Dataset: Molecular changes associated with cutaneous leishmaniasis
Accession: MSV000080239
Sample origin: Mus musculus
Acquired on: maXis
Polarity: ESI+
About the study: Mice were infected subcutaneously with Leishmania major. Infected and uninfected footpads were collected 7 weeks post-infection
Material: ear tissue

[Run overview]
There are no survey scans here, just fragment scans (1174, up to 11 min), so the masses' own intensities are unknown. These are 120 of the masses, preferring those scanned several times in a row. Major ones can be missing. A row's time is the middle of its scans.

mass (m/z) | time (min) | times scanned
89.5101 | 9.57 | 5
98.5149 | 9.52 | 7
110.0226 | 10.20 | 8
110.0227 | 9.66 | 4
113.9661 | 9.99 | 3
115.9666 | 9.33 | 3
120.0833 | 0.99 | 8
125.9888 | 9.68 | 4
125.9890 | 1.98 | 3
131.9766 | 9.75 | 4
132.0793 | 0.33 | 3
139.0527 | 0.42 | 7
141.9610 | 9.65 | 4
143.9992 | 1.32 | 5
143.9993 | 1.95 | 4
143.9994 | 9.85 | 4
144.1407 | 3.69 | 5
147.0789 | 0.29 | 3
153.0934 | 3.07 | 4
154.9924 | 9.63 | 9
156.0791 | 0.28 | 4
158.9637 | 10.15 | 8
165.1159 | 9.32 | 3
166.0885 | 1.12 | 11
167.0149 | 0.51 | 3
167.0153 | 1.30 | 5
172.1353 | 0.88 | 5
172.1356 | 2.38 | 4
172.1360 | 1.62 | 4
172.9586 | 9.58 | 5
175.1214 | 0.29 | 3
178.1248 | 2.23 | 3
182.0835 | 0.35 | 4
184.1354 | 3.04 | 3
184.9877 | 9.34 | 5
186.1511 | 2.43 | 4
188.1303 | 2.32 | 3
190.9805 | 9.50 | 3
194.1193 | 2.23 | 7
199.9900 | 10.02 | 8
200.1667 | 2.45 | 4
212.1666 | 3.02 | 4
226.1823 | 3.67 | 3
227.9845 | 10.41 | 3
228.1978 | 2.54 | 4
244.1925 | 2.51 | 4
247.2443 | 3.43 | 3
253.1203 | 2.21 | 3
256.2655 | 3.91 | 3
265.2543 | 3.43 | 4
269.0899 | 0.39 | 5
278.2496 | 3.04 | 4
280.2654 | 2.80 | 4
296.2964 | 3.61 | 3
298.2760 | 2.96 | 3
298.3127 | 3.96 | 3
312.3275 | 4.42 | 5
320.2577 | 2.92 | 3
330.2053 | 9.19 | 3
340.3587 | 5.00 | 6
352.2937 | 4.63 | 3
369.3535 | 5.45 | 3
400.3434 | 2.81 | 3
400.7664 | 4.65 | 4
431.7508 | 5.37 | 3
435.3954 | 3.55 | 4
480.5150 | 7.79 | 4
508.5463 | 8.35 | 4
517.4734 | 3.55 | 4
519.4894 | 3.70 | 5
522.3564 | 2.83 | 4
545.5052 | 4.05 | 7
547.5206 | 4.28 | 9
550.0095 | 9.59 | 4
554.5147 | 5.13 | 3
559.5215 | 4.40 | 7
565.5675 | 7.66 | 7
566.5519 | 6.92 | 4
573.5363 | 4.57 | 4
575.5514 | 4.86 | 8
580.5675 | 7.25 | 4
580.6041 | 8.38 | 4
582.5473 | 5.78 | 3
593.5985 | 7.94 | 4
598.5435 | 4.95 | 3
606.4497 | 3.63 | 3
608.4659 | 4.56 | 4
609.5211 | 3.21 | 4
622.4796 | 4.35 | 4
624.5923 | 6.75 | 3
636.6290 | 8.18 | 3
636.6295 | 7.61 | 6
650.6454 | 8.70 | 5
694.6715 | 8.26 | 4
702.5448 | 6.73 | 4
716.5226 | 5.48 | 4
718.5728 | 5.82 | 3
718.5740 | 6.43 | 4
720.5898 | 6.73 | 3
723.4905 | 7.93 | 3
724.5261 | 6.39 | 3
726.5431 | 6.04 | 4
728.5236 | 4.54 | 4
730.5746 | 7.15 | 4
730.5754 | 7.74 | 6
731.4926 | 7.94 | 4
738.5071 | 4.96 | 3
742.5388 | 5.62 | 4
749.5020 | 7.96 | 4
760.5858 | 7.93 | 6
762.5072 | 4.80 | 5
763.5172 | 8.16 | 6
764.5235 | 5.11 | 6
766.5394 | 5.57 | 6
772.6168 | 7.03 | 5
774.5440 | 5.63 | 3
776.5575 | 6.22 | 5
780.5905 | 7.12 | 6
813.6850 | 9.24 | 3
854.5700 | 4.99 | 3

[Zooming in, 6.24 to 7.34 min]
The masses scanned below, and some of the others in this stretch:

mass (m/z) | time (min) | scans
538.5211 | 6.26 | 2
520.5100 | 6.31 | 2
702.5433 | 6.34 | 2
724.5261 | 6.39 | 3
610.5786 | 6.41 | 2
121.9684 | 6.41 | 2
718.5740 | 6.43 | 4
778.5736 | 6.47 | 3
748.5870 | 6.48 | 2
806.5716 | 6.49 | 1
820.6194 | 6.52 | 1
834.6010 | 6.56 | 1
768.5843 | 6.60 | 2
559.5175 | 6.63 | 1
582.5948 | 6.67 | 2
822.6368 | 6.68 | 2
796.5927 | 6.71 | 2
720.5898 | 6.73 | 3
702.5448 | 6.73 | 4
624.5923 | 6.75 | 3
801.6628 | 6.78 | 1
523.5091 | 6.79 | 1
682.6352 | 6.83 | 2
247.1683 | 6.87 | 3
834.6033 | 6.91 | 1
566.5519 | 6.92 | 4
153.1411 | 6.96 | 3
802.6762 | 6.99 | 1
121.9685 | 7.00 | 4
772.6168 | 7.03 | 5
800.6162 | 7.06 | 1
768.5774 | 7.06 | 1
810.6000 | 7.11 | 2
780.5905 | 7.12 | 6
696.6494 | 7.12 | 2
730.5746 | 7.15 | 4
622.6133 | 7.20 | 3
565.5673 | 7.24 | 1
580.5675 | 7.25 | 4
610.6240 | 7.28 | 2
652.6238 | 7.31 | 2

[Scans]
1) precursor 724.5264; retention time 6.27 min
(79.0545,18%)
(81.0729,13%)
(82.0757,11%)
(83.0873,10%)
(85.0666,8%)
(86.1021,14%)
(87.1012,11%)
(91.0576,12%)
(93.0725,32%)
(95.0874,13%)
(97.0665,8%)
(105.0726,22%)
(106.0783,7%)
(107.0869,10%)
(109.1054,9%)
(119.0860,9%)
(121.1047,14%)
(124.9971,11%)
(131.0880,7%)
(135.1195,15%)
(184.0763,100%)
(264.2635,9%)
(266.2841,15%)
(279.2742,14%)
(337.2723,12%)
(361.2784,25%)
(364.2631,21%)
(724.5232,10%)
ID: Ion formula C39H76NNaO7P+; adduct and structure open. Confidence 0.98. Likely class: Glycerophospholipids. This ion alone may not settle the call.
Peaks: 79.0545 C6H7+; 83.0873 C6H11+; 85.0666 C5H9O+; 97.0665 C6H9O+; 107.0869 C8H11+; 119.0860 C9H11+; 184.0763 C12H10NO+; 266.2841 C18H36N+; 724.5232 C39H76NNaO7P+ precursor

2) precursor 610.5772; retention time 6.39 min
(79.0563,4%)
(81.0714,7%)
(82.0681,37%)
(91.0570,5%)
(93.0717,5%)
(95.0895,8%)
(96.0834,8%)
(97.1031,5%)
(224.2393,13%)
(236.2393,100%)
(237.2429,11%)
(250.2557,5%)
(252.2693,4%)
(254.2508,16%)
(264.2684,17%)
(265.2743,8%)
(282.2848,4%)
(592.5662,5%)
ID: Ion C38H76NO4+, likely [M+H]+ of C38H75NO4; structure open. Confidence 0.97.
Peaks: 81.0714 C6H9+; 93.0717 C7H9+; 224.2393 C15H30N+; 236.2393 C16H30N+; 250.2557 C17H32N+; 252.2693 C17H34N+; 254.2508 C16H32NO+; 264.2684 C18H34N+; 592.5662 C38H74NO3+ (loss of H2O)

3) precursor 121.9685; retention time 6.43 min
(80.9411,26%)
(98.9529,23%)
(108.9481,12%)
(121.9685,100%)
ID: Reads as inorganic or metal-containing ion. Confidence 0.80.

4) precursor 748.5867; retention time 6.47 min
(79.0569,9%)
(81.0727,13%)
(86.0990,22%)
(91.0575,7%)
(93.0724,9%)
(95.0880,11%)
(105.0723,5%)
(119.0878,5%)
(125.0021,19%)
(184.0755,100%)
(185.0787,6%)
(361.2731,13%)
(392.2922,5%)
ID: PC 33:0, C41H82NO8P, [M+H]+; phosphatidylcholine by its class-specific fragments. Only the total of carbons and double bonds is known.
Peaks: 361.2731 C23H37O3+

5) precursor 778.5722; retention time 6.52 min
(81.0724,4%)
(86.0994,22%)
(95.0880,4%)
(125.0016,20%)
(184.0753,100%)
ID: Best ion formula, uncertain: C45H81NO7P+. Confidence 0.89.
Peaks: 125.0016 C2H6O4P+

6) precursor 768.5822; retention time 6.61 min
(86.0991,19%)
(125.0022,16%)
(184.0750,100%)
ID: Ion formula C44H83NO7P+; adduct and structure open. Confidence 0.93. Likely class: Glycerophospholipids. This scan alone may not settle the call.

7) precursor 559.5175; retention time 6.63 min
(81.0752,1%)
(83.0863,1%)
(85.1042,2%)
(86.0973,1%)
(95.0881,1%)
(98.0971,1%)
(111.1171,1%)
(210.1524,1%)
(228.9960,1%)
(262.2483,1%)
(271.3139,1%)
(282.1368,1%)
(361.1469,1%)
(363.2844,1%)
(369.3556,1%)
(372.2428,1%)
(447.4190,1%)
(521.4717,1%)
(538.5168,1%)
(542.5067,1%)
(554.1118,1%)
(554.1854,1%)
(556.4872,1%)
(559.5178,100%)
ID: Ion formula C34H68N2NaO2+; adduct and structure open. This ion alone may not settle the call.

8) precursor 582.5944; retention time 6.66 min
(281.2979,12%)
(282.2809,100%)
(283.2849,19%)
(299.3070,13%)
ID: Likely N-[2-(hexadecanoylamino)ethyl]octadecanamide, CCCCCCCCCCCCCCCCCC(=O)NCCNC(=O)CCCCCCCCCCCCCCC or a close isomer (C36H72N2O2, [M+NH4]+). Confidence 0.71.
Peaks: 281.2979 C18H37N2+; 282.2809 C18H36NO+; 299.3070 C18H39N2O+

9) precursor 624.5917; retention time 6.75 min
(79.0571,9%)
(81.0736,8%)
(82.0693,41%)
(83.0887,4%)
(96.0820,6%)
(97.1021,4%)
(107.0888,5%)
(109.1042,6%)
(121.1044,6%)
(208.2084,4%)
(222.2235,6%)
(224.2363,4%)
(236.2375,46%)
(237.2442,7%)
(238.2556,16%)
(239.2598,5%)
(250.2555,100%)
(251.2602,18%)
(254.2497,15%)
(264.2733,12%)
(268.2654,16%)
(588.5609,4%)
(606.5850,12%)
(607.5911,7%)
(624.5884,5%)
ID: Ion C39H78NO4+, likely [M+H]+ of C39H77NO4; structure open. Confidence 0.96.
Peaks: 96.0820 C6H10N+; 97.1021 C7H13+; 208.2084 C14H26N+; 222.2235 C15H28N+; 224.2363 C15H30N+; 236.2375 C16H30N+; 238.2556 C16H32N+; 250.2555 C17H32N+; 254.2497 C16H32NO+; 268.2654 C17H34NO+; 606.5850 C39H76NO3+ (loss of H2O); 624.5884 C39H78NO4+ precursor

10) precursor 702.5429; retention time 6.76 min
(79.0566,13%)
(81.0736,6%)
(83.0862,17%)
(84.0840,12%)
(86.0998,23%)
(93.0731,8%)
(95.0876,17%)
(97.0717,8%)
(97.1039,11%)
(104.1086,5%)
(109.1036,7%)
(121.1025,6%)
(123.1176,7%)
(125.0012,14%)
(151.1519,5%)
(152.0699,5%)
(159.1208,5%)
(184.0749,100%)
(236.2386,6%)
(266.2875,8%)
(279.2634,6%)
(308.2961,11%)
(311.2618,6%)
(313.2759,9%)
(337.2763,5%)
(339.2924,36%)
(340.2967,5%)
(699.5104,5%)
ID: Best ion formula, uncertain: C39H77NO7P+. Confidence 0.75. Likely class: Glycerophospholipids.
Peaks: 83.0862 C6H11+; 104.1086 C5H14NO+; 121.1025 C9H13+; 123.1176 C9H15+; 125.0012 C2H6O4P+; 152.0699 C8H10NO2+; 236.2386 C16H30N+; 266.2875 C18H36N+; 308.2961 C20H38NO+; 313.2759 C19H37O3+; 337.2763 C21H37O3+

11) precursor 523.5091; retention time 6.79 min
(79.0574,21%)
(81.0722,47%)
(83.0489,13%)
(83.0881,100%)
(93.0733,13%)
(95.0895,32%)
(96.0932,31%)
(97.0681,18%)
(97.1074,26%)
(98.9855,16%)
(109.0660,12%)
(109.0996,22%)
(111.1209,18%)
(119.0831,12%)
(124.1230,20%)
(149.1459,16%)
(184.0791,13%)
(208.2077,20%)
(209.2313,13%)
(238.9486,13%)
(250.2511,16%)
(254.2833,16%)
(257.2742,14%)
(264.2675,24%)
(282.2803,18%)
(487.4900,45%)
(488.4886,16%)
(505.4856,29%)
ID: Best ion formula, uncertain: C34H67O3+. This scan alone may not settle the call. Some main peaks are unassigned, so the spectrum may be mixed.

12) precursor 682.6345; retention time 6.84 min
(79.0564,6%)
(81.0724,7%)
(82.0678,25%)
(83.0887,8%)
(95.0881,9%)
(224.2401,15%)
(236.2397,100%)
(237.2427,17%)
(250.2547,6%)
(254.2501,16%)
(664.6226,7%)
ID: A weak lead: Cer 42:1;O4, C42H83NO5, [M+H]+. Confidence 0.72.
Peaks: 236.2397 C16H30N+; 250.2547 C17H32N+; 254.2501 C16H32NO+; 664.6226 C42H82NO4+ (loss of H2O)

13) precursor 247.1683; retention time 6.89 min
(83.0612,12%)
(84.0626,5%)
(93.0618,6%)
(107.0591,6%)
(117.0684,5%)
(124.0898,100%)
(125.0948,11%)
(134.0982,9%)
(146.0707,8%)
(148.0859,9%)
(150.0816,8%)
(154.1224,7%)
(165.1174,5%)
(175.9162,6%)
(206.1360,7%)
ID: Ion formula C12H19N6+; adduct and structure open. This scan alone may not settle the call. Some main peaks are unassigned, so the spectrum may be mixed.

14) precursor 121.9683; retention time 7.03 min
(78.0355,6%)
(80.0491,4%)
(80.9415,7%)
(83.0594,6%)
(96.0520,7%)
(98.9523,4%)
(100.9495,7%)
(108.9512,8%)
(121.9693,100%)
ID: Reads as inorganic or metal-containing ion. This scan alone may not settle the call. Confidence 0.78.

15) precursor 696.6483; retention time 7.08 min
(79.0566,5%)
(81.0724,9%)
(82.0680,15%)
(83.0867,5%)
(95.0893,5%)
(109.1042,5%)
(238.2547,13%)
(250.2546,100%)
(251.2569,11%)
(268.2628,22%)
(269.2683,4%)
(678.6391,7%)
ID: Ion C43H86NO5+, likely [M+H]+ of C43H85NO5; structure open. Confidence 0.86. Likely class: Sphingolipids.
Peaks: 83.0867 C6H11+; 238.2547 C16H32N+; 250.2546 C17H32N+; 268.2628 C17H34NO+; 678.6391 C43H84NO4+ (loss of H2O)

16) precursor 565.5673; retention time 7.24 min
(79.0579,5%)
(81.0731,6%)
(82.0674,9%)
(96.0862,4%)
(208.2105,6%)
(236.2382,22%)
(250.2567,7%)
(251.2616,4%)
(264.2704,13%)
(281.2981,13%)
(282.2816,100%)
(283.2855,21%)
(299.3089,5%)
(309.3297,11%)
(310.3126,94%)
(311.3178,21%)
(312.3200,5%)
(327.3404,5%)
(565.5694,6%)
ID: Likely N-[2-(hexadecanoylamino)ethyl]octadecanamide, CCCCCCCCCCCCCCCCCC(=O)NCCNC(=O)CCCCCCCCCCCCCCC or a close isomer (C36H72N2O2, [M+H]+). Confidence 0.71.
Peaks: 236.2382 C16H30N+; 264.2704 C18H34N+; 281.2981 C18H37N2+; 282.2816 C18H36NO+; 299.3089 C18H39N2O+; 309.3297 C20H41N2+; 310.3126 C20H40NO+; 327.3404 C20H43N2O+; 565.5694 C36H73N2O2+ precursor

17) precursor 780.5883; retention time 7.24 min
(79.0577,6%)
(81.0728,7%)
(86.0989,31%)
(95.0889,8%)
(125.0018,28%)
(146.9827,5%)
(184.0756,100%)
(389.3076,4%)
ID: Best ion formula, uncertain: C45H83NO7P+. Confidence 0.88. Likely class: Glycerophospholipids.
Peaks: 389.3076 C25H41O3+

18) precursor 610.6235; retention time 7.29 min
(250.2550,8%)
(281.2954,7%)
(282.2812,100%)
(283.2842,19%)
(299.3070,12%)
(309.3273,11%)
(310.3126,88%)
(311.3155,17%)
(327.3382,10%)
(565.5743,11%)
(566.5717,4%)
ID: Best ion formula, uncertain: C38H80N3O2+. This ion alone may not settle the call. Confidence 0.86.
Peaks: 250.2550 C17H32N+; 281.2954 C18H37N2+; 282.2812 C18H36NO+; 299.3070 C18H39N2O+; 309.3273 C20H41N2+; 310.3126 C20H40NO+; 327.3382 C20H43N2O+

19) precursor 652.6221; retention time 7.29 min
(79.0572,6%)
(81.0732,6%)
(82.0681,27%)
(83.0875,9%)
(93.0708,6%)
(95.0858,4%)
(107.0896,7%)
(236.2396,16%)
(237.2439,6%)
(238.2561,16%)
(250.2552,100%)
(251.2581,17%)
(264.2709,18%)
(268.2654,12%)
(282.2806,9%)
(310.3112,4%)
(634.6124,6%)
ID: Candidate ion formulas, none certain: C41H82NO4+, score 0.83. Top candidate: [M+H]+ of C41H81NO4. Under C41H82NO4+: assigned product ions: 634.6124 C41H80NO3+, 310.3112 C20H40NO+, 282.2806 C18H36NO+, 268.2654 C17H34NO+, 264.2709 C18H34N+, 250.2552 C17H32N+, 236.2396 C16H30N+, 95.0858 C7H11+, 93.0708 C7H9+.

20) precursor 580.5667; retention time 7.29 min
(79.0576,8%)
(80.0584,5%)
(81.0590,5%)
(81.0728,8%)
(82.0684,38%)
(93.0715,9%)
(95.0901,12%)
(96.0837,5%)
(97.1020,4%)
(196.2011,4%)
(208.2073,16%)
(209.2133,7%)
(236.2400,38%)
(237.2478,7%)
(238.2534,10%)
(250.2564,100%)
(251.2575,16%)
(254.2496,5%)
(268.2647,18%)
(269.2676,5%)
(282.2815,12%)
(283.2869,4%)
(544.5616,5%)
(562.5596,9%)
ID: Ion formula C37H74NO3+; adduct and structure open. Some main peaks are unassigned, so the spectrum may be mixed.

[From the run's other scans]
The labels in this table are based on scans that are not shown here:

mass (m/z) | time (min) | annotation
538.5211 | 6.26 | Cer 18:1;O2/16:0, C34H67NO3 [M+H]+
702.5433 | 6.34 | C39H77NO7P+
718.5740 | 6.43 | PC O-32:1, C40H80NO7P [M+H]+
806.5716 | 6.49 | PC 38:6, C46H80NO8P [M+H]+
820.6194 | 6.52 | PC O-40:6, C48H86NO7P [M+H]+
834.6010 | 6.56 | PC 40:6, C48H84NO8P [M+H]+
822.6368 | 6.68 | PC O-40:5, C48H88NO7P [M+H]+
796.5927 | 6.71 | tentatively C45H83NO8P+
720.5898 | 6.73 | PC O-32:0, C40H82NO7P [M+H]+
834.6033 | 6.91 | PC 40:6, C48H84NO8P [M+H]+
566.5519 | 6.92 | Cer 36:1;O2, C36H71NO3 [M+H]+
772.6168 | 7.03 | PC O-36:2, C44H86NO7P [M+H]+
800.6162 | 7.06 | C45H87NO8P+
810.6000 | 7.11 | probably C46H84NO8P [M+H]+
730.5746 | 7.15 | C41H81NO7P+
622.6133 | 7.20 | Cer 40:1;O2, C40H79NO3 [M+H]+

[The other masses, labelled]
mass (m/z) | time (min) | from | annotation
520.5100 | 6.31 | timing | probably [M+H-H2O]+ of the molecule that gives 538.5211 (Cer 18:1;O2/16:0)
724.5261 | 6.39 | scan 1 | probably C39H76NNaO7P+
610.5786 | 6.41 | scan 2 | probably C38H75NO4 [M+H]+
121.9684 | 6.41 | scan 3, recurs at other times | probably an inorganic or metal-containing ion (perhaps background, or a peak's tail)
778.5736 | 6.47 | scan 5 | tentatively C45H81NO7P+
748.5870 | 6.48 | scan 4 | PC 33:0, C41H82NO8P [M+H]+
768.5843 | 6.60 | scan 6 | probably C44H83NO7P+
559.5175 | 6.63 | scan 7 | probably C34H68N2NaO2+
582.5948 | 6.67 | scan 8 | likely N-[2-(hexadecanoylamino)ethyl]octadecanamide or an isomer, C36H72N2O2 [M+NH4]+, usually a lab contaminant
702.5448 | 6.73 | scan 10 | tentatively C39H77NO7P+
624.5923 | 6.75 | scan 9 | probably C39H77NO4 [M+H]+
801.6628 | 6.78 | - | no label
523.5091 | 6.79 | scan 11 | tentatively C34H67O3+ (the spectrum may be mixed)
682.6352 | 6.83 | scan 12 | tentatively Cer 42:1;O4, C42H83NO5 [M+H]+
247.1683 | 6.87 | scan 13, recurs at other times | probably C12H19N6+ (the spectrum may be mixed) (perhaps background, or a peak's tail)
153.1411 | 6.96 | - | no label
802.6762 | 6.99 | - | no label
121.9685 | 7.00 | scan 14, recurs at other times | probably an inorganic or metal-containing ion (perhaps background, or a peak's tail)
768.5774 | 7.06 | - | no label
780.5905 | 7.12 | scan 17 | tentatively C45H83NO7P+
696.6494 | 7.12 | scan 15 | probably C43H85NO5 [M+H]+
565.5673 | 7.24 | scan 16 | likely N-[2-(hexadecanoylamino)ethyl]octadecanamide or an isomer, C36H72N2O2 [M+H]+, usually a lab contaminant
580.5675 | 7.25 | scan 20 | probably C37H74NO3+ (the spectrum may be mixed)
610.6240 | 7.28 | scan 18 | tentatively C38H80N3O2+
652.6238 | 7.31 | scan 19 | no label

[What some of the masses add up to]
- At 6.26 min, 2 masses probably come from one molecule, Cer 18:1;O2/16:0 (C34H67NO3): 538.5211 [M+H]+ and 520.5100 [M+H-H2O]+.